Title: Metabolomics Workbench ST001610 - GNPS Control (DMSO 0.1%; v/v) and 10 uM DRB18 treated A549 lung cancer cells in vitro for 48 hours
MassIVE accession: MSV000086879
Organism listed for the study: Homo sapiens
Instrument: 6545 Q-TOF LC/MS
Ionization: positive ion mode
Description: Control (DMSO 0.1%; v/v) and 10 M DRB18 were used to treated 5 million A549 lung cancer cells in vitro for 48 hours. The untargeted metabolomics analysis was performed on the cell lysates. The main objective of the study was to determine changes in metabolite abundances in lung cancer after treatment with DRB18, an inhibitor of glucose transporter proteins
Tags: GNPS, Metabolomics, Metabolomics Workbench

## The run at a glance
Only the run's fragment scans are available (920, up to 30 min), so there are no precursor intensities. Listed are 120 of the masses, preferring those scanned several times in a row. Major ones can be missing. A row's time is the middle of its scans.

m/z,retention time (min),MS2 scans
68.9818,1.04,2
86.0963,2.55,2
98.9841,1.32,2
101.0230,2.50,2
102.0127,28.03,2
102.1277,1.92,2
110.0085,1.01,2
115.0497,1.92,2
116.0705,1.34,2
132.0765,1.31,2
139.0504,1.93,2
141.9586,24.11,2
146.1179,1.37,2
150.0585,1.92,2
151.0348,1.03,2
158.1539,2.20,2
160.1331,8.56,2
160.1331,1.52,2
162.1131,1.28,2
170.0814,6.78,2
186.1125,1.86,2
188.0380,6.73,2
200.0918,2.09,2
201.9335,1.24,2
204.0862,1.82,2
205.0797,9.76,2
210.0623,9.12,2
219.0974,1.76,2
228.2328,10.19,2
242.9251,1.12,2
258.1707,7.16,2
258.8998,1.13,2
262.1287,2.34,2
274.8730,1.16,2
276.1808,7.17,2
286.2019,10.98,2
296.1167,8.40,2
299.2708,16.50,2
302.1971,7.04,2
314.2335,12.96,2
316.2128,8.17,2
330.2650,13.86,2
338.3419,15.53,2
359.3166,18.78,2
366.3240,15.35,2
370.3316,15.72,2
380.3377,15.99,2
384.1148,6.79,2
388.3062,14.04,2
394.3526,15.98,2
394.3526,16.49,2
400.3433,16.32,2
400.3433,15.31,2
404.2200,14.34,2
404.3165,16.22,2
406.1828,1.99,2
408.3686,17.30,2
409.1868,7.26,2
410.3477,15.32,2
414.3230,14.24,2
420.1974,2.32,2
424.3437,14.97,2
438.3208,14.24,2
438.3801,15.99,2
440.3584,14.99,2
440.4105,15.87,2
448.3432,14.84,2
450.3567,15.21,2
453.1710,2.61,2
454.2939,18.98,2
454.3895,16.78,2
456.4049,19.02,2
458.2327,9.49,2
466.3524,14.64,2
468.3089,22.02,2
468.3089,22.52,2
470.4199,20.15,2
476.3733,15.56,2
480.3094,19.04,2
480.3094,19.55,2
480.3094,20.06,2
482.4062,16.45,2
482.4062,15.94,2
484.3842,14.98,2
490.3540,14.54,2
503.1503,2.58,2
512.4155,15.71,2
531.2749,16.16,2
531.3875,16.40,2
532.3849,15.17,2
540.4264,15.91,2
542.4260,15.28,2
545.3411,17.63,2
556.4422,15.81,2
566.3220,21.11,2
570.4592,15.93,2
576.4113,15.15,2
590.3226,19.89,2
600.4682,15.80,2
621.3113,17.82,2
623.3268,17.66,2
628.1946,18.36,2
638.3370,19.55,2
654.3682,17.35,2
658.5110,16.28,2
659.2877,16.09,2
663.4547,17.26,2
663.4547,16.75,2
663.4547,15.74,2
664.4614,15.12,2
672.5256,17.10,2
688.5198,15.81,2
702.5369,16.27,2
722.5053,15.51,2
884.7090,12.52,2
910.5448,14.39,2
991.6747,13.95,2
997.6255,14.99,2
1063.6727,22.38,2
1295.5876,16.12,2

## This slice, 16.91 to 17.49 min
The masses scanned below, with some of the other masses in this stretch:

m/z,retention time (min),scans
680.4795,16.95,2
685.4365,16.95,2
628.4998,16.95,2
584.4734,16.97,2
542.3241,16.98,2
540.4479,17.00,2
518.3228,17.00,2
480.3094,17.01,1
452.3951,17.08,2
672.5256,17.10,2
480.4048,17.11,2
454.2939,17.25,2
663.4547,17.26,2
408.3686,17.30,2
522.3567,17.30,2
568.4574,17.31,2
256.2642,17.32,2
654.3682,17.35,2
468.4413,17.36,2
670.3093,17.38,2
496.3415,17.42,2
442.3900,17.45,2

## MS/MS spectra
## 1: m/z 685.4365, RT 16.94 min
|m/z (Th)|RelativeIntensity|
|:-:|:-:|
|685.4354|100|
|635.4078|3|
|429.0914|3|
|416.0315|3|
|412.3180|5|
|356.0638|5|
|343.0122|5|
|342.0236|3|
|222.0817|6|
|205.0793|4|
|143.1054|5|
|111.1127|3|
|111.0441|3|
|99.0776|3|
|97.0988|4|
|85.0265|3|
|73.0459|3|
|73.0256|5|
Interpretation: Fragments with one fitting formula: 111.0441 C6H7O2+.

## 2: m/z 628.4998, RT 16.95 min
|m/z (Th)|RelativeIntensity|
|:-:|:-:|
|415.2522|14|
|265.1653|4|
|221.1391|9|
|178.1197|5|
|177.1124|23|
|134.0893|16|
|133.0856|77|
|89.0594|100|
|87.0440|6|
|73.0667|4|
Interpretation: [M+NH4]+ of C32H66O10; a weak lead is CCCCCCCCCCCCCCOCCOCCOCCOCCOCCOCCOCCOCCOCCO or something close to it. Estimated probability 0.63. Likely class: Organooxygen compounds.
Peak assignments:
  87.0440 C4H7O2+
  89.0594 C4H9O2+
  133.0856 C6H13O3+
  177.1124 C8H17O4+
  221.1391 C10H21O5+
  265.1653 C12H25O6+
  415.2522 C18H39O10+

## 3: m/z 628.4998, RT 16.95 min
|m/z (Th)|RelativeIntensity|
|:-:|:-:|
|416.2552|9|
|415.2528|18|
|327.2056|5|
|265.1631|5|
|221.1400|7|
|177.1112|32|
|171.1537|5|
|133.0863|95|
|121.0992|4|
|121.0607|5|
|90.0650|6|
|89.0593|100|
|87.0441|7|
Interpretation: [M+NH4]+ of C32H66O10; a weak lead is CCCCCCCCCCCCCCOCCOCCOCCOCCOCCOCCOCCOCCOCCO or something close to it. Estimated probability 0.60. Likely class: Organooxygen compounds. This scan alone may not settle the call.
Peak assignments:
  87.0441 C4H7O2+
  89.0593 C4H9O2+
  133.0863 C6H13O3+
  177.1112 C8H17O4+
  265.1631 C12H25O6+
  415.2528 C18H39O10+

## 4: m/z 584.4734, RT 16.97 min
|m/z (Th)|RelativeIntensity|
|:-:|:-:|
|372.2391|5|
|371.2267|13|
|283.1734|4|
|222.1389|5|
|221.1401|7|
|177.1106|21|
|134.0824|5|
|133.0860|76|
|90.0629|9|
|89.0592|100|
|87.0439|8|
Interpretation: [M+NH4]+ of C30H62O9; a weak lead is CCCCCCCCCCCCCCOCCOCCOCCOCCOCCOCCOCCOCCO or something close to it. Estimated probability 0.58. Likely class: Organooxygen compounds.
Peak assignments:
  87.0439 C4H7O2+
  89.0592 C4H9O2+
  133.0860 C6H13O3+
  283.1734 C12H27O7+
  371.2267 C16H35O9+

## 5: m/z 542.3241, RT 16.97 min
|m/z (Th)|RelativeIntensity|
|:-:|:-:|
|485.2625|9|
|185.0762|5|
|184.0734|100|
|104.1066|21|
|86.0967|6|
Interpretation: Probably LPC 20:5, C28H48NO7P, as [M+H]+. Estimated probability 0.81.
Peak assignments:
  86.0967 C5H12N+
  104.1066 C5H14NO+
  184.0734 C5H15NO4P+

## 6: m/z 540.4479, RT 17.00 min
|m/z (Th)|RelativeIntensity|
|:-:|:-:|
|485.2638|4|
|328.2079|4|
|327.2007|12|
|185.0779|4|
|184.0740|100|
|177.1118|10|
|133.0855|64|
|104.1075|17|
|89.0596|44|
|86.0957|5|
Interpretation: Fragments with one fitting formula: 104.1075 C5H14NO+, 89.0596 C4H9O2+, 86.0957 C5H12N+. Possible markers: 104.1075 (choline), 89.0596 (polyethylene glycol unit).

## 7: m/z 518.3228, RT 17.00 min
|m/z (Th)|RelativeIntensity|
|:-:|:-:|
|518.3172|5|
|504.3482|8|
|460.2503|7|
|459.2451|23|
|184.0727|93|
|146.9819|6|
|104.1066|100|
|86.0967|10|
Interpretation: Ion C26H49NO7P+, likely [M+H]+ of C26H48NO7P; structure open. Estimated probability 0.87. Likely class: Glycerophospholipids.
Peak assignments:
  86.0967 C5H12N+
  104.1066 C5H14NO+
  184.0727 C5H15NO4P+
  518.3172 C26H49NO7P+ precursor

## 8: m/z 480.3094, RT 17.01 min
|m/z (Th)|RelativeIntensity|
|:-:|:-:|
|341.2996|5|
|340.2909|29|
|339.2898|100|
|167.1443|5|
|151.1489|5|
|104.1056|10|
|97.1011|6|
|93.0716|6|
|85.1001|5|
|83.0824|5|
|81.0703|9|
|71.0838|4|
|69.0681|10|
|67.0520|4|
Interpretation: Fragments are those of a lysophosphatidylethanolamine. Mass fits LPE 18:1, C23H46NO7P, as [M+H]+. The chain is known only by its carbons and double bonds.
Peak assignments:
  81.0703 C6H9+
  85.1001 C6H13+
  97.1011 C7H13+
  151.1489 C11H19+
  339.2898 C21H39O3+

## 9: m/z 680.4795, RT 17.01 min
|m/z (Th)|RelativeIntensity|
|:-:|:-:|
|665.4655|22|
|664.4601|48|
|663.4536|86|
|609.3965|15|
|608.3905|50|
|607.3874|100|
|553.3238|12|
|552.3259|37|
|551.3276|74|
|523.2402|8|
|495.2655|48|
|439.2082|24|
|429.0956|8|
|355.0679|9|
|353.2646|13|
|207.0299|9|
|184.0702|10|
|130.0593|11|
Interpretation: Best ion formula, uncertain: C42H67NO4P+. Estimated probability 0.86. Likely class: Organic phosphoric acids and derivatives.
Peak assignments:
  495.2655 C30H40O4P+
  551.3276 C34H48O4P+
  552.3259 C33H47NO4P+
  607.3874 C38H56O4P+
  663.4536 C42H64O4P+
  664.4601 C42H65O4P+•

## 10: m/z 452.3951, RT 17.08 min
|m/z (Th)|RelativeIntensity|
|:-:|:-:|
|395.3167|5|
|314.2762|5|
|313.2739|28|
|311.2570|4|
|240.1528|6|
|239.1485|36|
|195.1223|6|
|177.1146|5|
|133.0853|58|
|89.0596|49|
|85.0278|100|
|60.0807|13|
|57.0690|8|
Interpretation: Best ion formula, uncertain: C24H54NO6+. The call may need more than this one scan. Estimated probability 0.61.
Peak assignments:
  57.0690 C4H9+
  85.0278 C4H5O2+
  195.1223 C8H19O5+
  239.1485 C10H23O6+
Possible structures for C24H50O6 [M+NH4]+ (probability):
  CCCCCCCCCCCCCCOCCOCCOCCOCCOCCO (0.34)
  none of these (0.66)

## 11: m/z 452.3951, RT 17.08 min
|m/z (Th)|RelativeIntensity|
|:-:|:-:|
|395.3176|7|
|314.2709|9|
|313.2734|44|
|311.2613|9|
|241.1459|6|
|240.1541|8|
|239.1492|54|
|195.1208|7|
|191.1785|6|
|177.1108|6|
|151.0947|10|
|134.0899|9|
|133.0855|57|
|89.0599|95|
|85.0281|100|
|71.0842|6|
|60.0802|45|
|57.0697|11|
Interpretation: Fragments with one fitting formula: 89.0599 C4H9O2+, 85.0281 C4H5O2+, 60.0802 C3H10N+, 57.0697 C4H9+. Possible markers: 89.0599 (polyethylene glycol unit), 85.0281 (the acylcarnitine marker).

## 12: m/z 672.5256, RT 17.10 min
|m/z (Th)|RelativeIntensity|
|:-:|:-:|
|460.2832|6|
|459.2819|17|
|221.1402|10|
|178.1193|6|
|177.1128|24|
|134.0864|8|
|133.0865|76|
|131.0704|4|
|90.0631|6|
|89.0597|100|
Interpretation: Ion C34H74NO11+, likely [M+NH4]+ of C34H70O11; structure open. Estimated probability 0.90. Likely class: Organooxygen compounds.
Peak assignments:
  89.0597 C4H9O2+
  131.0704 C6H11O3+
  133.0865 C6H13O3+
  177.1128 C8H17O4+
  459.2819 C20H43O11+
Possible structures for C34H70O11 [M+NH4]+ (probability):
  CCCCCCCCCCCCCCOCCOCCOCCOCCOCCOCCOCCOCCOCCOCCO (0.28)
  CCCCCCCCCCCCC(C)OCCOCCOCCOCCOCCOCCOCCOCCOCCOCCO (in silico) (0.05)
  none of these (0.67)

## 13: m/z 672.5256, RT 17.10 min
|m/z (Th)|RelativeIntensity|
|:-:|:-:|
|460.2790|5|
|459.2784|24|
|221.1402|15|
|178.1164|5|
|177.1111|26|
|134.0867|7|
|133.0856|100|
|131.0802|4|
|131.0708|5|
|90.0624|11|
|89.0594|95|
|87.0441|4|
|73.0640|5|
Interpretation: Ion C34H74NO11+, likely [M+NH4]+ of C34H70O11; structure open. Estimated probability 0.90. Likely class: Organooxygen compounds.
Peak assignments:
  73.0640 C4H9O+
  87.0441 C4H7O2+
  89.0594 C4H9O2+
  131.0708 C6H11O3+
  133.0856 C6H13O3+
  177.1111 C8H17O4+
  221.1402 C13H19NO2+•
  459.2784 C20H43O11+
Possible structures for C34H70O11 [M+NH4]+ (probability):
  CCCCCCCCCCCCCCOCCOCCOCCOCCOCCOCCOCCOCCOCCOCCO (0.28)
  CCCCCCCCCCCCC(C)OCCOCCOCCOCCOCCOCCOCCOCCOCCOCCO (in silico) (0.05)
  none of these (0.67)

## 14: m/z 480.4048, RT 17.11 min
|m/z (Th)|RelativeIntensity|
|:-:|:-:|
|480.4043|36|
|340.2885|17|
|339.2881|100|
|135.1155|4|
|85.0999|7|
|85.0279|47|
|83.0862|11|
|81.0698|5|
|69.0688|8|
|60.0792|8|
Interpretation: Ranked ion formulas (unconfirmed): C29H54NO4+, score 0.68. Assuming C29H54NO4+: fragments: 339.2881 C21H39O3+, 85.0279 C4H5O2+, 83.0862 C6H11+, 81.0698 C6H9+, 69.0688 C5H9+.

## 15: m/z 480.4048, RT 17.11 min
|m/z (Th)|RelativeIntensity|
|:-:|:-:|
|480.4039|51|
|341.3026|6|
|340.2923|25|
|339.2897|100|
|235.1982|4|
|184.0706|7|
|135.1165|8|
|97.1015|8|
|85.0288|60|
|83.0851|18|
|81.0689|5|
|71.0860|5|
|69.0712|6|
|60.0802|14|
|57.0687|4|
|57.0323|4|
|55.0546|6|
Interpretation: Ranked ion formulas (unconfirmed): C29H54NO4+, score 0.80. Assuming C29H54NO4+: peaks explained: 341.3026 C21H41O3+, 339.2897 C21H39O3+, 135.1165 C10H15+, 97.1015 C7H13+, 85.0288 C4H5O2+, 83.0851 C6H11+, 81.0689 C6H9+, 71.0860 C5H11+, 60.0802 C3H10N+, 55.0546 C4H7+.

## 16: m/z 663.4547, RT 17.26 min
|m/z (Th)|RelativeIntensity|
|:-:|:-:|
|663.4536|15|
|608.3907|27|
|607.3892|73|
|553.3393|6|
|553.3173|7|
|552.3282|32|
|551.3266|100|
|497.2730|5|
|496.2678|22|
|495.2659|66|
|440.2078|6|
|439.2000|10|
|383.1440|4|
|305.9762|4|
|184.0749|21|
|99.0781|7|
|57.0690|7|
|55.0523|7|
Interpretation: Likely Tris(2,4-di-tert-butylphenyl)phosphate, CC(C)(C)c1ccc(OP(=O)(Oc2ccc(C(C)(C)C)cc2C(C)(C)C)Oc2ccc(C(C)(C)C)cc2C(C)(C)C)c(C(C)(C)C)c1 or a close isomer (C42H63O4P, [M+H]+). Estimated probability 0.72. Likely class: Organic phosphoric acids and derivatives.
Peak assignments:
  57.0690 C4H9+
  439.2000 C26H32O4P+
  495.2659 C30H40O4P+
  551.3266 C34H48O4P+
  607.3892 C38H56O4P+
  663.4536 C42H64O4P+ precursor
Possible structures for C42H63O4P [M+H]+ (probability):
  Tris(2,4-di-tert-butylphenyl)phosphate, CC(C)(C)c1ccc(OP(=O)(Oc2ccc(C(C)(C)C)cc2C(C)(C)C)Oc2ccc(C(C)(C)C)cc2C(C)(C)C)c(C(C)(C)C)c1 (0.40)
  none of these (0.60)

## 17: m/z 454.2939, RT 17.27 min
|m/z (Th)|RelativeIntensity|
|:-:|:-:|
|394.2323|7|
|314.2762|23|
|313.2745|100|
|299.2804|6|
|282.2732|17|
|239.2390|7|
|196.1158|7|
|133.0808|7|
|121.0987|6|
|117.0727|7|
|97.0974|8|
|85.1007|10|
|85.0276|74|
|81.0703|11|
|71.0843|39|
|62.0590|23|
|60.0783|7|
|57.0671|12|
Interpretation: lysophosphatidylethanolamine; LPE 16:0; C21H44NO7P; [M+H]+. The spectrum gives chain length, not branching or attachment site.
Peak assignments:
  62.0590 C2H8NO+
  81.0703 C6H9+
  85.0276 C4H5O2+
  85.1007 C6H13+
  313.2745 C19H37O3+

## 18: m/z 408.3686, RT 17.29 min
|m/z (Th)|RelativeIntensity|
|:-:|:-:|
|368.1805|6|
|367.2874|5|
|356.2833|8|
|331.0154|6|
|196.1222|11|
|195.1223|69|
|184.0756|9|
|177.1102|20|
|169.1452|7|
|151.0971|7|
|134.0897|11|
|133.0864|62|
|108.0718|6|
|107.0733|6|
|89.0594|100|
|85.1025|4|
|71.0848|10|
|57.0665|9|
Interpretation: [M+NH4]+ of C22H46O5; a weak lead is 2-[2-[2-(2-tetradecoxyethoxy)ethoxy]ethoxy]ethanol, CCCCCCCCCCCCCCOCCOCCOCCOCCO or something close to it. Estimated probability 0.61. Likely class: Organooxygen compounds.
Peak assignments:
  71.0848 C5H11+
  151.0971 C6H15O4+
  195.1223 C8H19O5+

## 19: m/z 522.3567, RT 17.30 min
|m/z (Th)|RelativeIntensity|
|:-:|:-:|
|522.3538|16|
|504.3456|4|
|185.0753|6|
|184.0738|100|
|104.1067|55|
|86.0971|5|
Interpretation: Lipid: LPC 18:1 (C26H52NO7P, [M+H]+). The chain is known only by its carbons and double bonds.
Peak assignments:
  86.0971 C5H12N+
  104.1067 C5H14NO+
  184.0738 C5H15NO4P+
  504.3456 C26H51NO6P+
  522.3538 C26H53NO7P+ precursor

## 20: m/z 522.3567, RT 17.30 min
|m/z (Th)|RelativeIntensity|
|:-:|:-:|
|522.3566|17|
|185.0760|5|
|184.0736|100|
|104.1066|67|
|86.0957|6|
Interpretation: Fragments are those of a lysophosphatidylcholine. Mass fits LPC 18:1, C26H52NO7P, as [M+H]+. Double-bond position and branching are not determined.
Peak assignments:
  86.0957 C5H12N+
  104.1066 C5H14NO+
  184.0736 C5H15NO4P+
  522.3566 C26H53NO7P+ precursor

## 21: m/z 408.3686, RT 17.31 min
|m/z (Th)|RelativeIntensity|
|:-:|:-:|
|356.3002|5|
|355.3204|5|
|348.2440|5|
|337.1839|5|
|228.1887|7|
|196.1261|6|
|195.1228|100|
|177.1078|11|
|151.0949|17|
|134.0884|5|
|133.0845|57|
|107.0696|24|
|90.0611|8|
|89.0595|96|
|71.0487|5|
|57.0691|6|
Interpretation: [M+NH4]+ of C22H46O5; a weak lead is 2-[2-[2-(2-tetradecoxyethoxy)ethoxy]ethoxy]ethanol, CCCCCCCCCCCCCCOCCOCCOCCOCCO or something close to it. Estimated probability 0.62. Likely class: Organooxygen compounds.
Peak assignments:
  57.0691 C4H9+
  71.0487 C4H7O+
  107.0696 C4H11O3+
  195.1228 C8H19O5+
  355.3204 C22H43O3+

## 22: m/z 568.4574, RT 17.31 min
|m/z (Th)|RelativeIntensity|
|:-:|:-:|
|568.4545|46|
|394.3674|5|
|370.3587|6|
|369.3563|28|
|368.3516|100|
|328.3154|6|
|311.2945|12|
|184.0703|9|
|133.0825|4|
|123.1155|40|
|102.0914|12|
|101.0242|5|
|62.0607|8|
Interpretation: Fragments with one fitting formula: 102.0914 C5H12NO+, 62.0607 C2H8NO+.

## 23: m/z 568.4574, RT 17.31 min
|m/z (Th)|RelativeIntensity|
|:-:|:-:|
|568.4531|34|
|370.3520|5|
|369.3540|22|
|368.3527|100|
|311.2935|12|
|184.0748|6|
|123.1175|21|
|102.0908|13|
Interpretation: Ion C33H62NO6+, likely [M+H]+ of C33H61NO6; structure open. Estimated probability 0.82.
Peak assignments:
  102.0908 C5H12NO+
  123.1175 C9H15+
  184.0748 C12H10NO+
  311.2935 C20H39O2+
  368.3527 C23H46NO2+
  568.4531 C33H62NO6+ precursor
Possible structures for C33H61NO6 [M+H]+ (probability):
  CCCCCCCCCCCCCCCCCC(=O)OCCN1C(C)(C)CC(OC(=O)CCC(=O)O)CC1(C)C (in silico) (0.21)
  none of these (0.79)

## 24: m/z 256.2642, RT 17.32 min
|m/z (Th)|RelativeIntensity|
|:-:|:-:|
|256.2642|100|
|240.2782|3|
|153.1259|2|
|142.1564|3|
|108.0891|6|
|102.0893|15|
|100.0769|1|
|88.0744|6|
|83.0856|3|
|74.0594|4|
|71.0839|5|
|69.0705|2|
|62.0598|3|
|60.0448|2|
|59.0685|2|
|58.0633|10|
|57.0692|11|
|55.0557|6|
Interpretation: Ion C16H34NO+, likely [M+H]+ of C16H33NO; structure open.

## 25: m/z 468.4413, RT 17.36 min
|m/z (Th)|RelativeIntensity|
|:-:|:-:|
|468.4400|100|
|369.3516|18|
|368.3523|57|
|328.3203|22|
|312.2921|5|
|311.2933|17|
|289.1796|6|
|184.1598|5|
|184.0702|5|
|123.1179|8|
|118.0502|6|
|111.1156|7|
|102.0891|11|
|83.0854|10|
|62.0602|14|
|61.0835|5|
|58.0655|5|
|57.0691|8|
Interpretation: Ion C29H58NO3+, likely [M+H]+ of C29H57NO3; structure open. Estimated probability 0.76.
Peak assignments:
  57.0691 C4H9+
  58.0655 C3H8N+
  62.0602 C2H8NO+
  83.0854 C6H11+
  118.0502 C4H8NO3+
  311.2933 C20H39O2+
  328.3203 C20H42NO2+
  368.3523 C23H46NO2+
  369.3516 C27H45+
  468.4400 C29H58NO3+ precursor
Possible structures for C29H57NO3 [M+H]+ (probability):
  CCCCCCCCCCCCCCCCCC(=O)OCCN1C(C)(C)CC(O)CC1(C)C (0.39)
  none of these (0.61)

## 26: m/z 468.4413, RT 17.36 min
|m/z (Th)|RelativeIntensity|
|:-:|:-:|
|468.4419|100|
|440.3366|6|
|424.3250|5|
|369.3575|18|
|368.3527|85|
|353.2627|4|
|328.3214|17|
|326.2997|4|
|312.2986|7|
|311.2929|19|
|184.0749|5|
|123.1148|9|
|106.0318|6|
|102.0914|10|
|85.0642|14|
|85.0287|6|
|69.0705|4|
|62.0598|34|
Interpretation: [M+H]+ of C29H57NO3; a weak lead is CCCCCCCCCCCCCCCCCC(=O)OCCN1C(C)(C)CC(O)CC1(C)C or something close to it. Estimated probability 0.65. Likely class: Fatty Acyls.
Peak assignments:
  62.0598 C2H8NO+
  69.0705 C5H9+
  85.0287 C4H5O2+
  85.0642 C5H9O+
  102.0914 C5H12NO+
  311.2929 C20H39O2+
  328.3214 C20H42NO2+
  368.3527 C23H46NO2+
  468.4419 C29H58NO3+ precursor

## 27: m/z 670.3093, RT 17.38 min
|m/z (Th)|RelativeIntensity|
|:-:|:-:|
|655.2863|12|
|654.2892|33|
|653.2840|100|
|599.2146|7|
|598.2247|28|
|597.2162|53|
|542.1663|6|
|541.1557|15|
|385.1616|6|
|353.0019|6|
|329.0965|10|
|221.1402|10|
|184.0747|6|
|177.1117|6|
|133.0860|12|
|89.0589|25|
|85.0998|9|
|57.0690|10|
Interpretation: Fragments with one fitting formula: 133.0860 C6H13O3+, 89.0589 C4H9O2+, 57.0690 C4H9+. Possible markers: 89.0589 (polyethylene glycol unit).

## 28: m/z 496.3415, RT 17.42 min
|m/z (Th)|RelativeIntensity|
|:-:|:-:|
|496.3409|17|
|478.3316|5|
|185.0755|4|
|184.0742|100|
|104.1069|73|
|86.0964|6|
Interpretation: Level 3: LPC 16:0 | C24H50NO7P | [M+H]+.
Peak assignments:
  86.0964 C5H12N+
  104.1069 C5H14NO+
  184.0742 C5H15NO4P+
  496.3409 C24H51NO7P+ precursor

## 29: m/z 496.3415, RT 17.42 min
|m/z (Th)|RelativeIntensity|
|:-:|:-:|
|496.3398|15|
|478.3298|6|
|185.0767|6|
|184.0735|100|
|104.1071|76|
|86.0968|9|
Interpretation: [M+H]+ of LPC 16:0, C24H50NO7P (rule-based lipid annotation). Branching and the place of the chain on the backbone are not determined.
Peak assignments:
  86.0968 C5H12N+
  104.1071 C5H14NO+
  184.0735 C5H15NO4P+
  478.3298 C24H49NO6P+
  496.3398 C24H51NO7P+ precursor

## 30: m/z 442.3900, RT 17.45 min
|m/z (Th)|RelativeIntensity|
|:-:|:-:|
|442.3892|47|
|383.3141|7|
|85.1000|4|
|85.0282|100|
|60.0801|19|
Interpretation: Lipid: CAR 19:0 (C26H51NO4, [M+H]+).
Peak assignments:
  60.0801 C3H10N+
  85.0282 C4H5O2+
  383.3141 C23H43O4+
  442.3892 C26H52NO4+ precursor

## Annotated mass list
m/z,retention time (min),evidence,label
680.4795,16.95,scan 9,tentatively C42H67NO4P+
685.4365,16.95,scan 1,unlabelled
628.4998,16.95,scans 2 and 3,"tentatively CCCCCCCCCCCCCCOCCOCCOCCOCCOCCOCCOCCOCCOCCO or an isomer, C32H66O10 [M+NH4]+, usually a lab contaminant"
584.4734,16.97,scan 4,"tentatively CCCCCCCCCCCCCCOCCOCCOCCOCCOCCOCCOCCOCCO or an isomer, C30H62O9 [M+NH4]+, usually a lab contaminant"
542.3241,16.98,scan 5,"likely LPC 20:5, C28H48NO7P [M+H]+"
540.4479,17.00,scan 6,unlabelled
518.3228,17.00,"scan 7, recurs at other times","probably C26H48NO7P [M+H]+ (perhaps background, or a peak's tail)"
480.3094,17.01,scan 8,"LPE 18:1, C23H46NO7P [M+H]+"
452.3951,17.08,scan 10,tentatively C24H54NO6+
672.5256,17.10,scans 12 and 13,probably C34H70O11 [M+NH4]+
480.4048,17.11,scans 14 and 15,unlabelled
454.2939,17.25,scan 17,"LPE 16:0, C21H44NO7P [M+H]+"
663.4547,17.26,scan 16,"likely Tris(2,4-di-tert-butylphenyl)phosphate or an isomer, C42H63O4P [M+H]+, usually a lab contaminant"
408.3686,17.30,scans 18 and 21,"tentatively 2-[2-[2-(2-tetradecoxyethoxy)ethoxy]ethoxy]ethanol or an isomer, C22H46O5 [M+NH4]+, usually a lab contaminant"
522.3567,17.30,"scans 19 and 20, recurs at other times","LPC 18:1, C26H52NO7P [M+H]+ (perhaps background, or a peak's tail)"
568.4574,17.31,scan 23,probably C33H61NO6 [M+H]+
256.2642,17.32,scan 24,probably C16H33NO [M+H]+
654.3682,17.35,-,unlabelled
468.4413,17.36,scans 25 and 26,"tentatively CCCCCCCCCCCCCCCCCC(=O)OCCN1C(C)(C)CC(O)CC1(C)C or an isomer, C29H57NO3 [M+H]+, usually a lab contaminant"
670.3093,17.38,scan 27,unlabelled
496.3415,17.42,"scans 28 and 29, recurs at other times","LPC 16:0, C24H50NO7P [M+H]+ (perhaps background, or a peak's tail)"
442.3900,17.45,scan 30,"CAR 19:0, C26H51NO4 [M+H]+"